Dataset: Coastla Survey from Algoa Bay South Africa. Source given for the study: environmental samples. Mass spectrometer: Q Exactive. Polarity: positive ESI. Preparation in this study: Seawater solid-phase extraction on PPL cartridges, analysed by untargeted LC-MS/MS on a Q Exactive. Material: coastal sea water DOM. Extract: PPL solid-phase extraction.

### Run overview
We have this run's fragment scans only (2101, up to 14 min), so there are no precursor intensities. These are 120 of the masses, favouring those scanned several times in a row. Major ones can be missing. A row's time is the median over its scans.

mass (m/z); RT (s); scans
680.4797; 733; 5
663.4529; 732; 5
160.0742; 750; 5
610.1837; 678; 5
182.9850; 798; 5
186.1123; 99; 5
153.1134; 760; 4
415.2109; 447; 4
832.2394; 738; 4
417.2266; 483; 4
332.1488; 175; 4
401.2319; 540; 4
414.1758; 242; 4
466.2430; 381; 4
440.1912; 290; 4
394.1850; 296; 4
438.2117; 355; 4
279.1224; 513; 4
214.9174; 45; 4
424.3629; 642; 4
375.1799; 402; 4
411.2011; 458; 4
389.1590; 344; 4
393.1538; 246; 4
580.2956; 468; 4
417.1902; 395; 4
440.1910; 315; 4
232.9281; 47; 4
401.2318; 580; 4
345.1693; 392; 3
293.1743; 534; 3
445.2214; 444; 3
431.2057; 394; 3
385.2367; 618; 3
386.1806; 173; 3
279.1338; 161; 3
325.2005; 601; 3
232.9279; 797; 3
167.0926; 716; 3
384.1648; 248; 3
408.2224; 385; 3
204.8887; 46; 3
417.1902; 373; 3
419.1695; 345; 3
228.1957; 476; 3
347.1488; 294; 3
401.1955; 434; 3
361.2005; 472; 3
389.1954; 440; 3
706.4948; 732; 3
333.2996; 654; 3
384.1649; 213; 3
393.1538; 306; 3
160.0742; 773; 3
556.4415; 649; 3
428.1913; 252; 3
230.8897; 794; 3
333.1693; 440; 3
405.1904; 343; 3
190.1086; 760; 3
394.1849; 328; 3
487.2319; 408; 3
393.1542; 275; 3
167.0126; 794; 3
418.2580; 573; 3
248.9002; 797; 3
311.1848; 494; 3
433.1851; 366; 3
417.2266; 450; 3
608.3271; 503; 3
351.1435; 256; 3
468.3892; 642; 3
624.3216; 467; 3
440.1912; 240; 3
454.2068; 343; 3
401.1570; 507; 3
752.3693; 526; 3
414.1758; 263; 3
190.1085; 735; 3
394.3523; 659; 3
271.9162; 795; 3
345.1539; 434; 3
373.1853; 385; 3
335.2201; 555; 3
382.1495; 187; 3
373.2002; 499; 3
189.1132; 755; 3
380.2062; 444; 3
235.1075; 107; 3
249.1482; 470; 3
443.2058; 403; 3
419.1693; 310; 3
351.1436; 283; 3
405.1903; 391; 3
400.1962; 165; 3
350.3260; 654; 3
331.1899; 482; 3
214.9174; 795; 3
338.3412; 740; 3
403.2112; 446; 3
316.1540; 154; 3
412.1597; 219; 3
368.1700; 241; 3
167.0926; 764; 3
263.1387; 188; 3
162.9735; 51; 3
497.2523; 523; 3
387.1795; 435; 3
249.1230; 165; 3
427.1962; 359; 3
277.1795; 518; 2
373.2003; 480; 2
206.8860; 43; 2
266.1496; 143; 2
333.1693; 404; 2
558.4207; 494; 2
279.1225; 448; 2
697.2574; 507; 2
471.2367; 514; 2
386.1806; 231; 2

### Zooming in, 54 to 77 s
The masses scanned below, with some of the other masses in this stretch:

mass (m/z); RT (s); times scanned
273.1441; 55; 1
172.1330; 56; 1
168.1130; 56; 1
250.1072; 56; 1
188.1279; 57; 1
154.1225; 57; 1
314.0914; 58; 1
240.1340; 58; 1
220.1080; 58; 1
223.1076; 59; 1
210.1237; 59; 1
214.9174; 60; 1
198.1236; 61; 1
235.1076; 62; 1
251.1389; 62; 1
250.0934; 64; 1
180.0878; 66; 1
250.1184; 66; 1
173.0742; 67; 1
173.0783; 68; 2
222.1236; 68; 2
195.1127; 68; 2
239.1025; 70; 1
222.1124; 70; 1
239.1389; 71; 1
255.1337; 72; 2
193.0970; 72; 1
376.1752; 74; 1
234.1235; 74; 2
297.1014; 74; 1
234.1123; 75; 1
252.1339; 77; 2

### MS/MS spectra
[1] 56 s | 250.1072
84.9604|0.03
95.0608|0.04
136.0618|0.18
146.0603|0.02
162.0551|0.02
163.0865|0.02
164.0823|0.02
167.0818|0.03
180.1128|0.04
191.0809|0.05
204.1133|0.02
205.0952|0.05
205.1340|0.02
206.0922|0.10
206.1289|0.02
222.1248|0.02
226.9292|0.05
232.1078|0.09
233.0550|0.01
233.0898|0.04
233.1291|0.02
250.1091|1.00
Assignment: Fragments with one fitting formula: 136.0618 C5H6N5+, 95.0608 C5H7N2+. Possible markers: 136.0618 (protonated adenine). No formula scored well. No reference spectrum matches.

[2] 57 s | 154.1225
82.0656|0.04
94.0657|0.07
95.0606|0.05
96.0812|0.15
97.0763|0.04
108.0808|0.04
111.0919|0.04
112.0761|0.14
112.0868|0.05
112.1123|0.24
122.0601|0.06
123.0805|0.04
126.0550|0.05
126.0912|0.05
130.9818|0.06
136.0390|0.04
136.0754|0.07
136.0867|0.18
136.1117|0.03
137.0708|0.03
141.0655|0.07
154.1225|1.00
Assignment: The ion is C9H16NO+. Confidence 0.99.
Peak assignments: 154.1225 C9H16NO+ (precursor); 136.1117 C9H14N+ (H2O lost); 126.0912 C7H12NO+ (C2H4 lost); 123.0805 C8H11O+ (CH5N lost); 112.1123 C7H14N+ (C2H2O lost); 112.0761 C6H10NO+ (C3H6 lost); 108.0808 C7H10N+ (C2H6O lost); 96.0812 C6H10N+ (C3H6O lost); 94.0657 C6H8N+ (C3H8O lost); 82.0656 C5H8N+ (C4H8O lost)
Chance of each structure for C9H15NO [M+H]+: Pseudopelletierine, CN1C2CCCC1CC(=O)C2 (0.32); 2-methyl-4-ethyl-5-propyloxazole, CCCc1oc(C)nc1CC (0.04); something else (0.64)

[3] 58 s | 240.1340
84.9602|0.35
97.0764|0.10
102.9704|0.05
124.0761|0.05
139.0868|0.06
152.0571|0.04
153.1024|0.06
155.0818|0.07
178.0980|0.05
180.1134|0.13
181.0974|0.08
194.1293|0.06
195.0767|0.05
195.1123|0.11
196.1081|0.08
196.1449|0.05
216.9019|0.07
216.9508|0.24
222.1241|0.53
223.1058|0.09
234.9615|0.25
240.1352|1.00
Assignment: Tentative composition C11H18N3O3+. Confidence 0.78.
Peak assignments: 240.1352 C11H18N3O3+ (precursor); 222.1241 C11H16N3O2+ (H2O lost); 196.1449 C10H18N3O+ (CO2 lost); 196.1081 C9H14N3O2+ (C2H4O lost); 195.1123 C10H15N2O2+ (CH3NO lost); 195.0767 C9H11N2O3+ (C2H7N lost); 194.1293 C10H16N3O+ (CH2O2 lost); 181.0974 C9H13N2O2+ (C2H5NO lost); 180.1134 C9H14N3O+ (C2H4O2 lost); 178.0980 C9H12N3O+ (C2H6O2 lost); 155.0818 C7H11N2O2+ (C4H7NO lost); 153.1024 C8H13N2O+ (C3H5NO2 lost); 139.0868 C7H11N2O+; 124.0761 C7H10NO+; 97.0764 C5H9N2+

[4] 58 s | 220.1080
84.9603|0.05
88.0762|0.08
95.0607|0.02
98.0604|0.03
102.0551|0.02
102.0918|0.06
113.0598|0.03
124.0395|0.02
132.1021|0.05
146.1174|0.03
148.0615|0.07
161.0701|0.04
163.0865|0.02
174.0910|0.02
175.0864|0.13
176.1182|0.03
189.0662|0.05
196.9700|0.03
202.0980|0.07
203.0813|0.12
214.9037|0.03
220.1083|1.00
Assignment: C11H14N3O2+; most likely C11H13N3O2 as [M+H]+. No structure assigned. Confidence 0.72.
Peak assignments: 220.1083 C11H14N3O2+ (precursor); 203.0813 C11H11N2O2+ (NH3 lost); 202.0980 C11H12N3O+ (H2O lost); 189.0662 C10H9N2O2+ (CH5N lost); 176.1182 C10H14N3+ (CO2 lost); 175.0864 C10H11N2O+ (CH3NO lost); 163.0865 C9H11N2O+ (C2H3NO lost); 124.0395 C6H6NO2+ (C5H8N2 lost); 113.0598 C6H9O2+; 102.0551 C4H8NO2+; 98.0604 C5H8NO+; 95.0607 C5H7N2+; 88.0762 C4H10NO+

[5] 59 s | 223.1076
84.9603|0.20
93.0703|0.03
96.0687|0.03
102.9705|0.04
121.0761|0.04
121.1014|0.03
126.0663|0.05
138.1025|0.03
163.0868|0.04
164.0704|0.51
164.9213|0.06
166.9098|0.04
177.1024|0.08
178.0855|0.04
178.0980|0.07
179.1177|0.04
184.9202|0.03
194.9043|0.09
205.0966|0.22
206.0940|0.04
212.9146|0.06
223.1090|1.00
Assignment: Tentative composition C11H15N2O3+. Confidence 0.65.
Peak assignments: 223.1090 C11H15N2O3+ (precursor); 205.0966 C11H13N2O2+ (H2O lost); 179.1177 C10H15N2O+ (CO2 lost); 177.1024 C10H13N2O+ (CH2O2 lost); 164.0704 C9H10NO2+ (C2H5NO lost); 163.0868 C9H11N2O+ (C2H4O2 lost); 121.1014 C9H13+; 121.0761 C7H9N2+; 93.0703 C7H9+

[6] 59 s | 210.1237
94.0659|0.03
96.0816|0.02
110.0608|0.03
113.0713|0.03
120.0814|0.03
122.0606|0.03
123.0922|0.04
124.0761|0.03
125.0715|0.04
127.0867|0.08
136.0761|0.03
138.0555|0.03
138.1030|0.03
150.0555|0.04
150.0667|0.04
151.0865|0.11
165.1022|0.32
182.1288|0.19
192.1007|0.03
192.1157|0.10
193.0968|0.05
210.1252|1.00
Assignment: C10H16N3O2+; most likely C10H15N3O2 as [M+H]+. No structure assigned. Confidence 0.84.
Peak assignments: 210.1252 C10H16N3O2+ (precursor); 193.0968 C10H13N2O2+ (NH3 lost); 182.1288 C9H16N3O+ (CO lost); 165.1022 C9H13N2O+ (CH3NO lost); 151.0865 C8H11N2O+ (C2H5NO lost); 150.0667 C7H8N3O+ (C3H8O lost); 150.0555 C8H8NO2+ (C2H8N2 lost); 138.1030 C7H12N3+ (C3H4O2 lost); 138.0555 C7H8NO2+ (C3H8N2 lost); 136.0761 C8H10NO+ (C2H6N2O lost); 127.0867 C6H11N2O+ (C4H5NO lost); 125.0715 C6H9N2O+ (C4H7NO lost); 124.0761 C7H10NO+ (C3H6N2O lost); 123.0922 C7H11N2+ (C3H5NO2 lost); 122.0606 C7H8NO+ (C3H8N2O lost); 120.0814 C8H10N+ (C2H6N2O2 lost); 113.0713 C5H9N2O+ (C5H7NO lost); 110.0608 C6H8NO+; 96.0816 C6H10N+; 94.0659 C6H8N+

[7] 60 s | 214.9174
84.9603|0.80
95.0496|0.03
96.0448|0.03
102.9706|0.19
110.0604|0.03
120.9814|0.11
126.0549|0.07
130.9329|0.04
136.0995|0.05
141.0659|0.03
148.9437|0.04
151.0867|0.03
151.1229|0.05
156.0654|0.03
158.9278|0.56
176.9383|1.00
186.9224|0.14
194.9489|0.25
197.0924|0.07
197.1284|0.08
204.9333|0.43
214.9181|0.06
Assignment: Likely inorganic or metal-containing ion. Confidence 0.80.

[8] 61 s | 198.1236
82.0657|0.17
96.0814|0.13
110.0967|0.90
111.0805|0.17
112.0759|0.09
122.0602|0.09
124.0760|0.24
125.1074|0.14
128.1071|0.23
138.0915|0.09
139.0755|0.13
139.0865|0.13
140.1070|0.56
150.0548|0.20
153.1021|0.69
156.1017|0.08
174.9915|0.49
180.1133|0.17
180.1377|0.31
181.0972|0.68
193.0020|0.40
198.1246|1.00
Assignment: The ion is C9H16N3O2+. Confidence 0.96.
Peak assignments: 198.1246 C9H16N3O2+ (precursor); 181.0972 C9H13N2O2+ (NH3 lost); 180.1133 C9H14N3O+ (H2O lost); 156.1017 C8H14NO2+ (CH2N2 lost); 153.1021 C8H13N2O+ (CH3NO lost); 140.1070 C8H14NO+ (CH2N2O lost); 139.0865 C7H11N2O+ (C2H5NO lost); 139.0755 C8H11O2+ (CH5N3 lost); 138.0915 C8H12NO+ (CH4N2O lost); 128.1071 C7H14NO+ (C2H2N2O lost); 125.1074 C7H13N2+ (C2H3NO2 lost); 124.0760 C7H10NO+ (C2H6N2O lost); 122.0602 C7H8NO+ (C2H8N2O lost); 112.0759 C6H10NO+ (C3H6N2O lost); 111.0805 C7H11O+ (C2H5N3O lost); 110.0967 C7H12N+ (C2H4N2O2 lost); 96.0814 C6H10N+; 82.0657 C5H8N+

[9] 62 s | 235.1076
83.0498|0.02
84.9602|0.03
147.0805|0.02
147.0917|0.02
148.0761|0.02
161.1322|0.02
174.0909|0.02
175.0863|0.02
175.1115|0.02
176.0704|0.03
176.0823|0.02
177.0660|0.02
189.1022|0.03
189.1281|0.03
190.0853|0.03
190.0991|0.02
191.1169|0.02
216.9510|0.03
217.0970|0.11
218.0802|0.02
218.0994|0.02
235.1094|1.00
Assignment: C12H15N2O3+; most likely C12H14N2O3 as [M+H]+. No structure assigned. Confidence 0.81.
Peak assignments: 235.1094 C12H15N2O3+ (precursor); 217.0970 C12H13N2O2+ (H2O lost); 189.1022 C11H13N2O+ (CH2O2 lost); 177.0660 C9H9N2O2+ (C3H6O lost); 176.0704 C10H10NO2+ (C2H5NO lost); 175.0863 C10H11N2O+ (C2H4O2 lost); 174.0909 C11H12NO+ (CH3NO2 lost); 148.0761 C9H10NO+ (C3H5NO2 lost); 147.0917 C9H11N2+ (C3H4O3 lost); 147.0805 C10H11O+ (C2H4N2O2 lost); 83.0498 C5H7O+
Chance of each structure for C12H14N2O3 [M+H]+: RH-1, CC1=C(N2CC2)C(=O)C(CO)=C(N2CC2)C1=O (0.31); something else (0.69)

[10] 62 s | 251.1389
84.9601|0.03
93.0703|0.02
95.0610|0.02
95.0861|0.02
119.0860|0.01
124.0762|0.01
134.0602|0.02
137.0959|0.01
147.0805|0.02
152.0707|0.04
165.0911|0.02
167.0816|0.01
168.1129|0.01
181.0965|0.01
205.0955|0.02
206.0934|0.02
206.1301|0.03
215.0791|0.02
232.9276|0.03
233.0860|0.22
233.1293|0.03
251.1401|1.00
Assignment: Tentative composition C13H19N2O3+.

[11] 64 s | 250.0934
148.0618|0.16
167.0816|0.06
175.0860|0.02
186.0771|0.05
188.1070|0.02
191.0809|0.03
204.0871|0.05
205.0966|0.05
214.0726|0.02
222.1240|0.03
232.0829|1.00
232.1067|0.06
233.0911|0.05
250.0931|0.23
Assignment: C10H12N5O3+; most likely C10H11N5O3 as [M+H]+. No structure assigned. Confidence 0.93.
Peak assignments: 250.0931 C10H12N5O3+ (precursor); 232.0829 C10H10N5O2+ (H2O lost); 186.0771 C9H8N5+ (CH2O2 + H2O lost); 167.0816 C8H11N2O2+ (C2HN3O lost); 148.0618 C6H6N5+
Chance of each structure for C10H11N5O3 [M+H]+: O=C(O)C(=CCNc1ncnc2nc[nH]c12)CO (in silico) (0.08); 8,5'-Cyclo-2'-deoxyadenosine, Nc1ncnc2c1nc1n2C2CC(O)C(O2)C1O (0.06); something else (0.86)

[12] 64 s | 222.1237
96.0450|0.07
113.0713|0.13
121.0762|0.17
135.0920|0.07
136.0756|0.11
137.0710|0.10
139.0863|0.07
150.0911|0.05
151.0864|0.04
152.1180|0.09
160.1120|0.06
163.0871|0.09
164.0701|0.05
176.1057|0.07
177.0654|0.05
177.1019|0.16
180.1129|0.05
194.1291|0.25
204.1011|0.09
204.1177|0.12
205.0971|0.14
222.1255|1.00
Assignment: Tentative composition C11H16N3O2+. Confidence 0.79.
Peak assignments: 222.1255 C11H16N3O2+ (precursor); 205.0971 C11H13N2O2+ (NH3 lost); 194.1291 C10H16N3O+ (CO lost); 180.1129 C9H14N3O+ (C2H2O lost); 177.1019 C10H13N2O+ (CH3NO lost); 177.0654 C9H9N2O2+ (C2H7N lost); 164.0701 C9H10NO2+ (C2H6N2 lost); 163.0871 C9H11N2O+ (C2H5NO lost); 152.1180 C8H14N3+ (C3H2O2 lost); 151.0864 C8H11N2O+ (C3H5NO lost); 150.0911 C9H12NO+ (C2H4N2O lost); 139.0863 C7H11N2O+ (C4H5NO lost); 137.0710 C7H9N2O+ (C4H7NO lost); 136.0756 C8H10NO+ (C3H6N2O lost); 135.0920 C8H11N2+ (C3H5NO2 lost); 121.0762 C7H9N2+; 113.0713 C5H9N2O+; 96.0450 C5H6NO+

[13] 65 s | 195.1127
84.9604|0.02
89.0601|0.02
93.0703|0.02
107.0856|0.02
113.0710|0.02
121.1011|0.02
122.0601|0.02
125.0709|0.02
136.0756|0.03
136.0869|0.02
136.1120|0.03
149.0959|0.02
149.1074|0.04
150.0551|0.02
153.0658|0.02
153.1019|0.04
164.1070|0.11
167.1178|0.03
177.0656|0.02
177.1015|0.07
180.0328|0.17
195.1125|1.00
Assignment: C10H15N2O2+; most likely C10H14N2O2 as [M+H]+. No structure assigned.

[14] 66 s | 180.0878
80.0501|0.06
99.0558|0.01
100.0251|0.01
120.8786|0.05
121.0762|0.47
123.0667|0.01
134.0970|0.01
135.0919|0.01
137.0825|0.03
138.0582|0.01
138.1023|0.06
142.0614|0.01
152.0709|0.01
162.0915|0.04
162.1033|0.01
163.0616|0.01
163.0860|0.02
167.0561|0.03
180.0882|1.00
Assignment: C7H10N5O+; most likely C7H9N5O as [M+H]+. No structure assigned.

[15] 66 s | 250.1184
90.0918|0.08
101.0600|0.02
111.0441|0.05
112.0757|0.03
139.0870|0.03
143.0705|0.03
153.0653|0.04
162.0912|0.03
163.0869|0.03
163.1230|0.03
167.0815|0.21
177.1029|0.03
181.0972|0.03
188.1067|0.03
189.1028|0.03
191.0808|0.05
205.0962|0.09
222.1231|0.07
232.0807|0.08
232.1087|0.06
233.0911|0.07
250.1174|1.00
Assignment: Losses from the precursor: H2O to 232.1087, CO to 222.1231. Fragments with one fitting formula: 167.0815 C8H11N2O2+, 163.1230 C10H15N2+, 162.0912 C10H12NO+, 143.0705 C7H11O3+, 139.0870 C7H11N2O+, 112.0757 C6H10NO+, 111.0441 C6H7O2+, 101.0600 C5H9O2+, 90.0918 C4H12NO+. No formula scored well. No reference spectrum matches.

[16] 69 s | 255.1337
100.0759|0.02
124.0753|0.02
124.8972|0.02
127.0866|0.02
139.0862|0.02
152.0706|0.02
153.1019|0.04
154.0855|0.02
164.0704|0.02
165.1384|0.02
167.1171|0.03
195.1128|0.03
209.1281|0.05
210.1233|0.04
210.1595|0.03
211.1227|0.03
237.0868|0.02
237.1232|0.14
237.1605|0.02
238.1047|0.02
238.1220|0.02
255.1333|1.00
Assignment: C12H19N2O4+; most likely C12H18N2O4 as [M+H]+. No structure assigned. Confidence 0.81.
Peak assignments: 255.1333 C12H19N2O4+ (precursor); 237.1232 C12H17N2O3+ (H2O lost); 209.1281 C11H17N2O2+ (CH2O2 lost); 195.1128 C10H15N2O2+ (C2H4O2 lost); 165.1384 C10H17N2+ (C2H2O4 lost); 164.0704 C9H10NO2+ (C3H9NO2 lost); 153.1019 C8H13N2O+; 152.0706 C8H10NO2+; 139.0862 C7H11N2O+; 127.0866 C6H11N2O+; 124.0753 C7H10NO+; 100.0759 C5H10NO+

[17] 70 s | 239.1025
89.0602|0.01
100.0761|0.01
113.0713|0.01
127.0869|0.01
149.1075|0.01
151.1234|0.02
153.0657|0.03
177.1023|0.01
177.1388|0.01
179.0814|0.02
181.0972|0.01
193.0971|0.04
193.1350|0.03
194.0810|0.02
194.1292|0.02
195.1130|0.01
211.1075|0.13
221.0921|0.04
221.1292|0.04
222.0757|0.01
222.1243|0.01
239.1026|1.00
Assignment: The ion is C11H15N2O4+. Confidence 0.99.
Peak assignments: 239.1026 C11H15N2O4+ (precursor); 222.0757 C11H12NO4+ (NH3 lost); 221.0921 C11H13N2O3+ (H2O lost); 211.1075 C10H15N2O3+ (CO lost); 195.1130 C10H15N2O2+ (CO2 lost); 194.0810 C10H12NO3+ (CH3NO lost); 193.0971 C10H13N2O2+ (CH2O2 lost); 181.0972 C9H13N2O2+ (C2H2O2 lost); 179.0814 C9H11N2O2+ (C2H4O2 lost); 177.1023 C10H13N2O+ (CH2O3 lost); 153.0657 C7H9N2O2+ (C4H6O2 lost); 151.1234 C9H15N2+ (C2O4 lost); 149.1075 C9H13N2+ (C2H2O4 lost); 127.0869 C6H11N2O+; 113.0713 C5H9N2O+; 100.0761 C5H10NO+; 89.0602 C4H9O2+

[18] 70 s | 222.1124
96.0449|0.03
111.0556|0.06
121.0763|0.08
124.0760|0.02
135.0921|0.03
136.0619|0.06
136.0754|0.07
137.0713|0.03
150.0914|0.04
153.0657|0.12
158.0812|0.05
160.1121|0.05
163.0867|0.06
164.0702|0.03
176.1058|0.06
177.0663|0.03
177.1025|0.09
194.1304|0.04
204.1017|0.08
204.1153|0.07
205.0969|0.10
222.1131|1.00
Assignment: Tentative composition C12H16NO3+. This ion alone may not settle the call.

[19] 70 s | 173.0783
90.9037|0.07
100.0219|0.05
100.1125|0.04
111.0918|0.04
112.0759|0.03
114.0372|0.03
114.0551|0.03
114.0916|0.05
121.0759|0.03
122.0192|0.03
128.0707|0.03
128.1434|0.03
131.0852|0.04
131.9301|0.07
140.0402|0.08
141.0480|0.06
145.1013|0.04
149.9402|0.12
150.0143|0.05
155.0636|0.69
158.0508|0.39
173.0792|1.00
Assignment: Tentative composition C6H14NaO4+. This spectrum alone may not be enough to confirm it. Much of the strong signal is not assigned to this ion.

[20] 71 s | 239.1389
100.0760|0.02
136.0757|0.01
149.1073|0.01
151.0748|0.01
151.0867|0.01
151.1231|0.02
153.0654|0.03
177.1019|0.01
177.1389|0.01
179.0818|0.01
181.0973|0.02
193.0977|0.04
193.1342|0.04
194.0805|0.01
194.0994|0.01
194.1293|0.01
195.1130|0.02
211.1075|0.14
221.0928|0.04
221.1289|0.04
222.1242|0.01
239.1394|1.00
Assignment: Tentative composition C12H19N2O3+. Confidence 0.88.
Peak assignments: 239.1394 C12H19N2O3+ (precursor); 221.1289 C12H17N2O2+ (H2O lost); 211.1075 C10H15N2O3+ (C2H4 lost); 195.1130 C10H15N2O2+ (C2H4O lost); 193.1342 C11H17N2O+ (CH2O2 lost); 193.0977 C10H13N2O2+ (C2H6O lost); 181.0973 C9H13N2O2+ (C3H6O lost); 179.0818 C9H11N2O2+ (C3H8O lost); 177.1389 C11H17N2+ (CH2O3 lost); 177.1019 C10H13N2O+ (C2H6O2 lost); 153.0654 C7H9N2O2+ (C5H10O lost); 151.1231 C9H15N2+ (C3H4O3 lost); 151.0867 C8H11N2O+ (C4H8O2 lost); 151.0748 C9H11O2+ (C3H8N2O lost); 149.1073 C9H13N2+ (C3H6O3 lost); 136.0757 C8H10NO+; 100.0760 C5H10NO+

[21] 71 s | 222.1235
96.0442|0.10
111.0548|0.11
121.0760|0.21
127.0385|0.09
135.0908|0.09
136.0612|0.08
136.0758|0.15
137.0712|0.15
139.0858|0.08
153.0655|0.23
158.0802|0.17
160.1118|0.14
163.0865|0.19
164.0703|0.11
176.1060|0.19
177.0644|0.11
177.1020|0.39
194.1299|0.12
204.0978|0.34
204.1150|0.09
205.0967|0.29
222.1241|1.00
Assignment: Tentative composition C11H16N3O2+. Confidence 0.79.
Peak assignments: 222.1241 C11H16N3O2+ (precursor); 205.0967 C11H13N2O2+ (NH3 lost); 194.1299 C10H16N3O+ (CO lost); 177.1020 C10H13N2O+ (CH3NO lost); 164.0703 C9H10NO2+ (C2H6N2 lost); 163.0865 C9H11N2O+ (C2H5NO lost); 153.0655 C7H9N2O2+ (C4H7N lost); 137.0712 C7H9N2O+ (C4H7NO lost); 136.0758 C8H10NO+ (C3H6N2O lost); 127.0385 C4H5N3O2+•; 121.0760 C7H9N2+; 111.0548 C5H7N2O+; 96.0442 C5H6NO+

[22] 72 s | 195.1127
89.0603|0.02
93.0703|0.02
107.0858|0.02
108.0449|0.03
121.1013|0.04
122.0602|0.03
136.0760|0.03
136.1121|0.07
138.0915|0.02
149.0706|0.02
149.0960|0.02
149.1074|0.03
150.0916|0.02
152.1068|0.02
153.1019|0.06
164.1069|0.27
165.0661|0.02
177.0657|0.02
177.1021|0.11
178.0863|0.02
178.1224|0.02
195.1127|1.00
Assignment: The ion is C10H15N2O2+. Confidence 0.97.
Peak assignments: 195.1127 C10H15N2O2+ (precursor); 178.0863 C10H12NO2+ (NH3 lost); 177.1021 C10H13N2O+ (H2O lost); 165.0661 C8H9N2O2+ (C2H6 lost); 153.1019 C8H13N2O+ (C2H2O lost); 152.1068 C9H14NO+ (HNCO lost); 150.0916 C9H12NO+ (CH3NO lost); 149.1074 C9H13N2+ (CH2O2 lost); 149.0706 C8H9N2O+ (C2H6O lost); 138.0915 C8H12NO+ (C2H3NO lost); 136.1121 C9H14N+ (CHNO2 lost); 136.0760 C8H10NO+ (C2H5NO lost); 122.0602 C7H8NO+ (C3H7NO lost); 121.1013 C9H13+ (CH2N2O2 lost); 108.0449 C6H6NO+ (C4H9NO lost); 107.0858 C8H11+ (C2H4N2O2 lost); 93.0703 C7H9+

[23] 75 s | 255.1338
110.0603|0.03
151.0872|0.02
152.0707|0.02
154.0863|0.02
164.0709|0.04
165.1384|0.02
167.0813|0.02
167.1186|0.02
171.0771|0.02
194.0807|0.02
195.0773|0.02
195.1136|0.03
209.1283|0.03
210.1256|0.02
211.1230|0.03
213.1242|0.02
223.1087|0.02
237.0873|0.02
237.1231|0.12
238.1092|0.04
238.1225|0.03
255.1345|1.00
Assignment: The ion is C12H19N2O4+. Confidence 0.96.
Peak assignments: 255.1345 C12H19N2O4+ (precursor); 237.1231 C12H17N2O3+ (H2O lost); 223.1087 C11H15N2O3+ (CH4O lost); 213.1242 C10H17N2O3+ (C2H2O lost); 209.1283 C11H17N2O2+ (CH2O2 lost); 195.1136 C10H15N2O2+ (C2H4O2 lost); 195.0773 C9H11N2O3+ (C3H8O lost); 194.0807 C10H12NO3+ (C2H7NO lost); 171.0771 C7H11N2O3+ (C5H8O lost); 167.1186 C9H15N2O+ (C3H4O3 lost); 167.0813 C8H11N2O2+ (C4H8O2 lost); 165.1384 C10H17N2+ (C2H2O4 lost); 164.0709 C9H10NO2+ (C3H9NO2 lost); 154.0863 C8H12NO2+; 152.0707 C8H10NO2+; 151.0872 C8H11N2O+; 110.0603 C6H8NO+

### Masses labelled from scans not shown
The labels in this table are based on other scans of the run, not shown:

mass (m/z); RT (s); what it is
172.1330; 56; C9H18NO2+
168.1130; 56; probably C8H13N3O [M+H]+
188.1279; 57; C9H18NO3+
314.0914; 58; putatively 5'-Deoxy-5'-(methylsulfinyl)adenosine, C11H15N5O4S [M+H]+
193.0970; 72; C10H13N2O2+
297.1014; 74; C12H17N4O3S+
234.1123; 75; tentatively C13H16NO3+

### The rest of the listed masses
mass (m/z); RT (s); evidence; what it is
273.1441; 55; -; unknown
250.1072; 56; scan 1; unknown
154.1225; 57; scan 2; C9H16NO+
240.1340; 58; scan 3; tentatively C11H18N3O3+
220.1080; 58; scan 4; probably C11H13N3O2 [M+H]+
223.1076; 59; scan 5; tentatively C11H15N2O3+
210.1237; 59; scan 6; probably C10H15N3O2 [M+H]+
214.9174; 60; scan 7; probably an inorganic or metal-containing ion
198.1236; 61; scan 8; C9H16N3O2+
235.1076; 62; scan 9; probably C12H14N2O3 [M+H]+
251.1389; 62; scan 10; tentatively C13H19N2O3+
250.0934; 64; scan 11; probably C10H11N5O3 [M+H]+
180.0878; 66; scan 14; probably C7H9N5O [M+H]+
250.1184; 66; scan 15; unknown
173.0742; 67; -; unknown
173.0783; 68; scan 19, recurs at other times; tentatively C6H14NaO4+ (the spectrum may be mixed) (perhaps background, or a peak's tail)
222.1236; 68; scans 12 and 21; tentatively C11H16N3O2+
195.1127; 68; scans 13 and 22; probably C10H14N2O2 [M+H]+
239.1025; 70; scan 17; C11H15N2O4+
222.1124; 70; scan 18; tentatively C12H16NO3+
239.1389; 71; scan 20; tentatively C12H19N2O3+
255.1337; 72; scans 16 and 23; probably C12H18N2O4 [M+H]+
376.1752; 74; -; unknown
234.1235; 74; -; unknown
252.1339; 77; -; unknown